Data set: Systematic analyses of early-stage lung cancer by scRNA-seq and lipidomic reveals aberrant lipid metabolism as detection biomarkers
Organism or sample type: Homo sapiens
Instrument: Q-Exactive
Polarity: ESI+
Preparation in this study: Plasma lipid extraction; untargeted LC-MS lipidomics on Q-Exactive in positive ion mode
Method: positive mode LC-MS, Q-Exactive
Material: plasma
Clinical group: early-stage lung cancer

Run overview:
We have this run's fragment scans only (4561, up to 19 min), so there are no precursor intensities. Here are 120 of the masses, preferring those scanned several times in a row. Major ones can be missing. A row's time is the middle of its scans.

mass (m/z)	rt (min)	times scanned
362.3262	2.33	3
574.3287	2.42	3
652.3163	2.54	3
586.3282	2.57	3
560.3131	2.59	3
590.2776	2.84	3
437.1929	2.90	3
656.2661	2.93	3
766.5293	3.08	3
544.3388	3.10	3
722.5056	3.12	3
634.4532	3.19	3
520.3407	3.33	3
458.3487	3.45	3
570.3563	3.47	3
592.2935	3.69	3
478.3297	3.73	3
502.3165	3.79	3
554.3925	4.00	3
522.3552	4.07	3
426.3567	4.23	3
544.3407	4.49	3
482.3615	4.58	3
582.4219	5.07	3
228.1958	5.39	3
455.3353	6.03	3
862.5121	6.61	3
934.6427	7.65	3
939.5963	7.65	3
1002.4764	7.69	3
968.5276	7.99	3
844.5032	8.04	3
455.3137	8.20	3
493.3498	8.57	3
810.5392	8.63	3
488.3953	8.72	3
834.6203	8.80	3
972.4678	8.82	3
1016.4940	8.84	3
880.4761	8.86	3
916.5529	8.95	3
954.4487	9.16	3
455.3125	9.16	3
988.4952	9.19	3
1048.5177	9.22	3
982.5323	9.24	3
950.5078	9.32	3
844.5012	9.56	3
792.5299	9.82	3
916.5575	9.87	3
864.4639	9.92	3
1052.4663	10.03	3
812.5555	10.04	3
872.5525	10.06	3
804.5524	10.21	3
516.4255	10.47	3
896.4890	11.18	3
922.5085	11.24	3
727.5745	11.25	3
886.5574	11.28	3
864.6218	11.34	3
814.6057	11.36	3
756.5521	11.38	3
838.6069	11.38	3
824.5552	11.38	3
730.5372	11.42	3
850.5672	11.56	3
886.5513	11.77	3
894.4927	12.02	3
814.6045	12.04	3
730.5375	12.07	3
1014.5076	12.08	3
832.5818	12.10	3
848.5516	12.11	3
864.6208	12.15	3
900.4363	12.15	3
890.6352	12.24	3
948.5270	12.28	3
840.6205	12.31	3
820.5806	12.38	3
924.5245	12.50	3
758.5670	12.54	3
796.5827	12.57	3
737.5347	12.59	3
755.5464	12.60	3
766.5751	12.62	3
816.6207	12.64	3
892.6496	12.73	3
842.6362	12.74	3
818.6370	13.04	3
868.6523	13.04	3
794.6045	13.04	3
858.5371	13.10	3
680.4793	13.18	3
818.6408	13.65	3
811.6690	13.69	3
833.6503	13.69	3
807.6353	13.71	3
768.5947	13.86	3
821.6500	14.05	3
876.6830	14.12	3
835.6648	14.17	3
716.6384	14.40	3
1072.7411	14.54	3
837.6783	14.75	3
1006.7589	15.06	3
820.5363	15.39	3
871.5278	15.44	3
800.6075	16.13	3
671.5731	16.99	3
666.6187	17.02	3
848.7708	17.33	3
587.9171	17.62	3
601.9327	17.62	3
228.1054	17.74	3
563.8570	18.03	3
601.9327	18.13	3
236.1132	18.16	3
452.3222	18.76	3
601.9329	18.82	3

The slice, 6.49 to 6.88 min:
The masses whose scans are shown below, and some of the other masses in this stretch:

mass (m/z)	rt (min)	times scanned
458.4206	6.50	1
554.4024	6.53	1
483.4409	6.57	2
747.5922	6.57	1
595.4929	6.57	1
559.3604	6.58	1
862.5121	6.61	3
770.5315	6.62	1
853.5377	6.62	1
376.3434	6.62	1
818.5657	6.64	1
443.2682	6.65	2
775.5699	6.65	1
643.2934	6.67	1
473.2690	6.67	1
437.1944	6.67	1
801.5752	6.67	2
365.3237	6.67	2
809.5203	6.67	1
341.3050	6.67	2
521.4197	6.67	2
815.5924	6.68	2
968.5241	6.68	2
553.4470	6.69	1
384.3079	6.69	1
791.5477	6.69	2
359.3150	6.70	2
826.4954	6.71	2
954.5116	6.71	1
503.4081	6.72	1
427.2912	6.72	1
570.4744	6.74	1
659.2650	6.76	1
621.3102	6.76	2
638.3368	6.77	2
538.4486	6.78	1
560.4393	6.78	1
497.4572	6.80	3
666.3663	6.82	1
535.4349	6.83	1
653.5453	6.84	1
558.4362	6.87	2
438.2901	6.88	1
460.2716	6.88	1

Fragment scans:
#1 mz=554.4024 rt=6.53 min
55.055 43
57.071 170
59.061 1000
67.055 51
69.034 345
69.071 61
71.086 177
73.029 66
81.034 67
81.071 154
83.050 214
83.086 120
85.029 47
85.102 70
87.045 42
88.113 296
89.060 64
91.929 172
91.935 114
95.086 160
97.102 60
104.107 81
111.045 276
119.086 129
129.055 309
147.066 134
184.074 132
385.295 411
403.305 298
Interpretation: Low-mass fragments fit 95.086 C7H11+, 88.113 C5H14N+, 71.086 C5H11+, 59.061 C2H7N2+, 57.071 C4H9+. No confident formula. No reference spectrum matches.

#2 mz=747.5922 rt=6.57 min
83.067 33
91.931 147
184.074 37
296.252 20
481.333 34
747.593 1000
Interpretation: Best ion formula, uncertain: C42H84O8P+. A better scan would help confirm this.

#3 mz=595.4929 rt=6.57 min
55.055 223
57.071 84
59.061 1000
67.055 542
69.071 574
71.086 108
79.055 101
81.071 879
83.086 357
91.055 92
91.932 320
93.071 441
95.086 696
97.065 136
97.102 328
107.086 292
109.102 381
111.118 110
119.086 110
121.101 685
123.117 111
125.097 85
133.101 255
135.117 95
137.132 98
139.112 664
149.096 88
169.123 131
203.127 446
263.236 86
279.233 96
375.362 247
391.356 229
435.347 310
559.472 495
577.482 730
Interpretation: Mass differences fit H2O to 577.482, 2 H2O to 559.472. Best ion formula, uncertain: C36H67O6+.

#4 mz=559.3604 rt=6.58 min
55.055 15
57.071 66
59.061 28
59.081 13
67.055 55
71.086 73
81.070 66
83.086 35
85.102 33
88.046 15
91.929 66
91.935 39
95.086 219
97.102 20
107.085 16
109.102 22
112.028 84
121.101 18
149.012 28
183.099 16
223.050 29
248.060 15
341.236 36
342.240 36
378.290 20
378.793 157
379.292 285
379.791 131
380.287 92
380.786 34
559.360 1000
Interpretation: Low-mass fragments fit 95.086 C7H11+, 81.070 C6H9+, 71.086 C5H11+, 67.055 C5H7+, 57.071 C4H9+. No confident formula. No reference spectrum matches.

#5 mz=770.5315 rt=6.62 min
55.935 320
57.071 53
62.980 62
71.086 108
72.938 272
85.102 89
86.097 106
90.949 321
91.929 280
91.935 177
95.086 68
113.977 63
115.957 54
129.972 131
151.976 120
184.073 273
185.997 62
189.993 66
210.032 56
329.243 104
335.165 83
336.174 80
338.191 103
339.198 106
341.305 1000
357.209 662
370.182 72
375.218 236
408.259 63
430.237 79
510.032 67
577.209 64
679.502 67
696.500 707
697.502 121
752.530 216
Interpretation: Low-mass fragments fit 95.086 C7H11+, 86.097 C5H12N+, 85.102 C6H13+, 71.086 C5H11+, 57.071 C4H9+. No confident formula. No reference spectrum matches.

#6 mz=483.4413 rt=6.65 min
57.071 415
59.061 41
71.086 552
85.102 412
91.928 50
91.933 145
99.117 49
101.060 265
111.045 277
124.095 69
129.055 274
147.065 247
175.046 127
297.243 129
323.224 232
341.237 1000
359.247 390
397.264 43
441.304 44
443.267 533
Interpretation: Likely formula C30H58O4 ([M+H]+, ion C30H59O4+).
Ranked candidates for C30H58O4 [M+H]+:
  bis(10-methylundecyl) hexanedioate, CC(C)CCCCCCCCCOC(=O)CCCCC(=O)OCCCCCCCCCC(C)C 0.17
  didodecyl hexanedioate, CCCCCCCCCCCCOC(=O)CCCCC(=O)OCCCCCCCCCCCC 0.15
  bis(2-ethyldecyl) hexanedioate, CCCCCCCCC(CC)COC(=O)CCCCC(=O)OCC(CC)CCCCCCCC 0.05
  bis(2-butyloctyl) hexanedioate, CCCCCCC(CCCC)COC(=O)CCCCC(=O)OCC(CCCC)CCCCCC 0.04
  none of these 0.59

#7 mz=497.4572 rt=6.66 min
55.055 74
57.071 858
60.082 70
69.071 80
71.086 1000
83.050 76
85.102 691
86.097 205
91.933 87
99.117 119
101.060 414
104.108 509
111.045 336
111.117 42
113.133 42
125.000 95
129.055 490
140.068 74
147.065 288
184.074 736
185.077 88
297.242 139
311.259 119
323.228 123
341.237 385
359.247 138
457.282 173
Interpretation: Low-mass fragments fit 104.108 C5H14NO+, 86.097 C5H12N+, 85.102 C6H13+, 71.086 C5H11+, 57.071 C4H9+. Often a marker: 104.108 (choline); isomers are possible. No confident formula. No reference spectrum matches.

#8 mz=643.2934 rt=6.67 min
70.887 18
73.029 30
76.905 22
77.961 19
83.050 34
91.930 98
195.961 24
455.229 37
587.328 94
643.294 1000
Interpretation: Best ion formula, uncertain: C33H50NaO7P2+. This ion alone may not settle the call.

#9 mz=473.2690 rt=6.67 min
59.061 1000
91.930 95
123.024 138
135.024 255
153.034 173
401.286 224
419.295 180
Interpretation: Low-mass fragments fit 59.061 C2H7N2+. Ranked ion formulas (unconfirmed): C27H38KN4O+ 0.69. Top candidate: [M+K]+ of C27H38N4O. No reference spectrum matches.

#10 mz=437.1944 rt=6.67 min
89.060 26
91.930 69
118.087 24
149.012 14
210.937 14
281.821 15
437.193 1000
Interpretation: Low-mass fragments fit 118.087 C5H12NO2+, 89.060 C4H9O2+. Often a marker: 89.060 (polyethylene glycol unit); isomers are possible. No confident formula. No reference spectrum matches.

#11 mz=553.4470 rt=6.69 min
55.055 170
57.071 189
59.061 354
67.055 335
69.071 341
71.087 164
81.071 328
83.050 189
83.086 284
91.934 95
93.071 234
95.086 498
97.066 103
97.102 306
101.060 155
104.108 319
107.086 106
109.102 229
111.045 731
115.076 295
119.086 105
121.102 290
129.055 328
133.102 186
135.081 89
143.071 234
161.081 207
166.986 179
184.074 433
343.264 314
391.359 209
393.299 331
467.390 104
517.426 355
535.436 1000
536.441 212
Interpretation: Mass differences fit H2O to 535.436, 2 H2O to 517.426. Low-mass fragments fit 95.086 C7H11+, 81.071 C6H9+, 69.071 C5H9+, 67.055 C5H7+, 59.061 C2H7N2+. Ranked ion formulas (unconfirmed): C29H57N6O4+ 0.10. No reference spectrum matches.

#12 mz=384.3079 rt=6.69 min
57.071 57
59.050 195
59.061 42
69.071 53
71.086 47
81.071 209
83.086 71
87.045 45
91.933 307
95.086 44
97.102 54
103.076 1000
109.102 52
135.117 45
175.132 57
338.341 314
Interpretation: Low-mass fragments fit 97.102 C7H13+, 83.086 C6H11+, 81.071 C6H9+, 59.050 C3H7O+, 57.071 C4H9+. No confident formula. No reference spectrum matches.

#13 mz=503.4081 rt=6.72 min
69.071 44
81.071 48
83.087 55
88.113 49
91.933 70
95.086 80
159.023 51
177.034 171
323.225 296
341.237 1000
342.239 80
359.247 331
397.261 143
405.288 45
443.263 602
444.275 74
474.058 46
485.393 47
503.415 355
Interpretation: Low-mass fragments fit 95.086 C7H11+, 83.087 C6H11+. No confident formula. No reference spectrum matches.

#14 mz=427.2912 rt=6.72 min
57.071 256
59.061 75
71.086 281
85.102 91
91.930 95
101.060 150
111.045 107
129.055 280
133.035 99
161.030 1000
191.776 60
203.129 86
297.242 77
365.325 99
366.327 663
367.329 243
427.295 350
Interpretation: Low-mass fragments fit 85.102 C6H13+, 71.086 C5H11+, 59.061 C2H7N2+, 57.071 C4H9+. No confident formula. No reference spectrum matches.

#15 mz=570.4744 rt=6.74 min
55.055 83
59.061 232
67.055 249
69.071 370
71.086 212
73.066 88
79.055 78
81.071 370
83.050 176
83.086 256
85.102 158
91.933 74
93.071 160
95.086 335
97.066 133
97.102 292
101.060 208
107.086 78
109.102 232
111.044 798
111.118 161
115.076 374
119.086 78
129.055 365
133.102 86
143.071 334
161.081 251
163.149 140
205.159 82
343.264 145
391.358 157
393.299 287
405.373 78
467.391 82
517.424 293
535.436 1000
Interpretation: Mass differences fit H2O + NH3 to 535.436. Low-mass fragments fit 97.102 C7H13+, 95.086 C7H11+, 83.086 C6H11+, 81.071 C6H9+, 69.071 C5H9+. Ranked ion formulas (unconfirmed): C33H64NO6+ 0.84. Top candidate: [M+NH4]+ of C33H60O6. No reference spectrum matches.

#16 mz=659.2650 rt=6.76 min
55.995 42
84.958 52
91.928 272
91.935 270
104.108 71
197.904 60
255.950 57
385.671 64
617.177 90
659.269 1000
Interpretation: Best ion formula, uncertain: C33H50KO7P2+. This ion alone may not settle the call.

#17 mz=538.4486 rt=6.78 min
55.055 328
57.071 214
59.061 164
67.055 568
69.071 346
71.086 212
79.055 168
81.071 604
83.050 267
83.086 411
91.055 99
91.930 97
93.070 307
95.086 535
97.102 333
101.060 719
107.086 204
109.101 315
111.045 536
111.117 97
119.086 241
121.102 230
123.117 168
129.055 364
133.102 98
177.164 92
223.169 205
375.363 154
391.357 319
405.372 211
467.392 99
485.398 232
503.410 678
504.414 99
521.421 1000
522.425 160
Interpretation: Mass differences fit NH3 to 521.421. Best ion formula, uncertain: C32H60NO5+. A better scan would help confirm this.

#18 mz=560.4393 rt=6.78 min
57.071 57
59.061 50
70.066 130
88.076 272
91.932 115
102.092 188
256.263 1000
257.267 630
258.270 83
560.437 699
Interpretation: Low-mass fragments fit 88.076 C4H10NO+, 70.066 C4H8N+, 57.071 C4H9+. No confident formula. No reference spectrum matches.

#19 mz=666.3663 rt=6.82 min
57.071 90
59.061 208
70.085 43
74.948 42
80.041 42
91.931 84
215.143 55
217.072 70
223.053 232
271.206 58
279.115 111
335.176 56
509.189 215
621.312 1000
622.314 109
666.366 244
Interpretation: Mass differences fit C2H7N to 621.312. Low-mass fragments fit 59.061 C2H7N2+, 57.071 C4H9+. No confident formula. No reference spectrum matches.

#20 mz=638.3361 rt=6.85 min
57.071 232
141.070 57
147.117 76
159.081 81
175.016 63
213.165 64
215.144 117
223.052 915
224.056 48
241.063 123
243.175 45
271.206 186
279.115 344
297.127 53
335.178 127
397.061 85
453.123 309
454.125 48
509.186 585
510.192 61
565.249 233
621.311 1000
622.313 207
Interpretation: Mass differences fit NH3 to 621.311. Tentatively CC(C)(C)c1ccc(OP2OCC3(CO2)COP(=O)(Oc2ccc(C(C)(C)C)cc2C(C)(C)C)OC3)c(C(C)(C)C)c1 (C33H50O7P2, [M+NH4]+).
Ranked candidates for C33H50O7P2 [M+NH4]+:
  CC(C)(C)c1ccc(OP2OCC3(CO2)COP(=O)(Oc2ccc(C(C)(C)C)cc2C(C)(C)C)OC3)c(C(C)(C)C)c1 0.55
  none of these 0.45

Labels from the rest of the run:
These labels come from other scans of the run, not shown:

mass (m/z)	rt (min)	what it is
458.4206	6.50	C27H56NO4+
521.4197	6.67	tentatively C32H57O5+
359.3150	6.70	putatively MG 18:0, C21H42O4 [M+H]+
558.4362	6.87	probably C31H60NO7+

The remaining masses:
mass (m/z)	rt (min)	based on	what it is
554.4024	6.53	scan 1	unassigned
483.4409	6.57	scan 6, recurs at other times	probably C30H58O4 [M+H]+ (perhaps background, or a peak's tail)
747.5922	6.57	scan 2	tentatively C42H84O8P+
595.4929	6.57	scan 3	tentatively C36H67O6+
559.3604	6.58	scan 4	unassigned
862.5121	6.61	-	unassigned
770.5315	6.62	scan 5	unassigned
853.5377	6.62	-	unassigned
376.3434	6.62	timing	probably [M+NH4]+ of the molecule that gives 359.3150 (putatively MG 18:0)
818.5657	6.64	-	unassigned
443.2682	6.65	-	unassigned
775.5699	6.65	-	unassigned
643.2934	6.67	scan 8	tentatively C33H50NaO7P2+
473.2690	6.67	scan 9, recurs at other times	unassigned (perhaps background, or a peak's tail)
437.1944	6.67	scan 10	unassigned
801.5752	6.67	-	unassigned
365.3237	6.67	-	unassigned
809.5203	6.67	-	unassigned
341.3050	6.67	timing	probably [M+H-H2O]+ of the molecule that gives 359.3150 (putatively MG 18:0)
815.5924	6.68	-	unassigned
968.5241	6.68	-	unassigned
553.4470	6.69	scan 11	unassigned
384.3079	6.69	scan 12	unassigned
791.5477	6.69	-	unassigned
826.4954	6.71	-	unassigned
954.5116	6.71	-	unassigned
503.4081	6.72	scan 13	unassigned
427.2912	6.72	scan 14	unassigned
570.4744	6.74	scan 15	unassigned
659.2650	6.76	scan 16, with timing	probably [M+K]+ of the molecule that gives 638.3368 (C33H50O7P2), usually a lab contaminant
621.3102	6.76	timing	probably [M+H]+ of the molecule that gives 638.3368 (C33H50O7P2), usually a lab contaminant
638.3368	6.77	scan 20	tentatively CC(C)(C)c1ccc(OP2OCC3(CO2)COP(=O)(Oc2ccc(C(C)(C)C)cc2C(C)(C)C)OC3)c(C(C)(C)C)c1, C33H50O7P2 [M+NH4]+, usually a lab contaminant
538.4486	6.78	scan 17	tentatively C32H60NO5+
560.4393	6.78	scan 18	unassigned
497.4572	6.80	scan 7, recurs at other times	unassigned (perhaps background, or a peak's tail)
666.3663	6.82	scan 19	unassigned
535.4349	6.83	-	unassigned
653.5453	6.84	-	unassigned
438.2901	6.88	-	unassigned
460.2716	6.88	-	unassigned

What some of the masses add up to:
- At 6.70 min, 3 masses probably come from one molecule, putatively MG 18:0 (C21H42O4): 359.3150 [M+H]+, 376.3434 [M+NH4]+ and 341.3050 [M+H-H2O]+.
- At 6.77 min, 3 masses probably come from one molecule, tentatively CC(C)(C)c1ccc(OP2OCC3(CO2)COP(=O)(Oc2ccc(C(C)(C)C)cc2C(C)(C)C)OC3)c(C(C)(C)C)c1 (C33H50O7P2), usually a lab contaminant: 638.3368 [M+NH4]+, 621.3102 [M+H]+ and 659.2650 [M+K]+.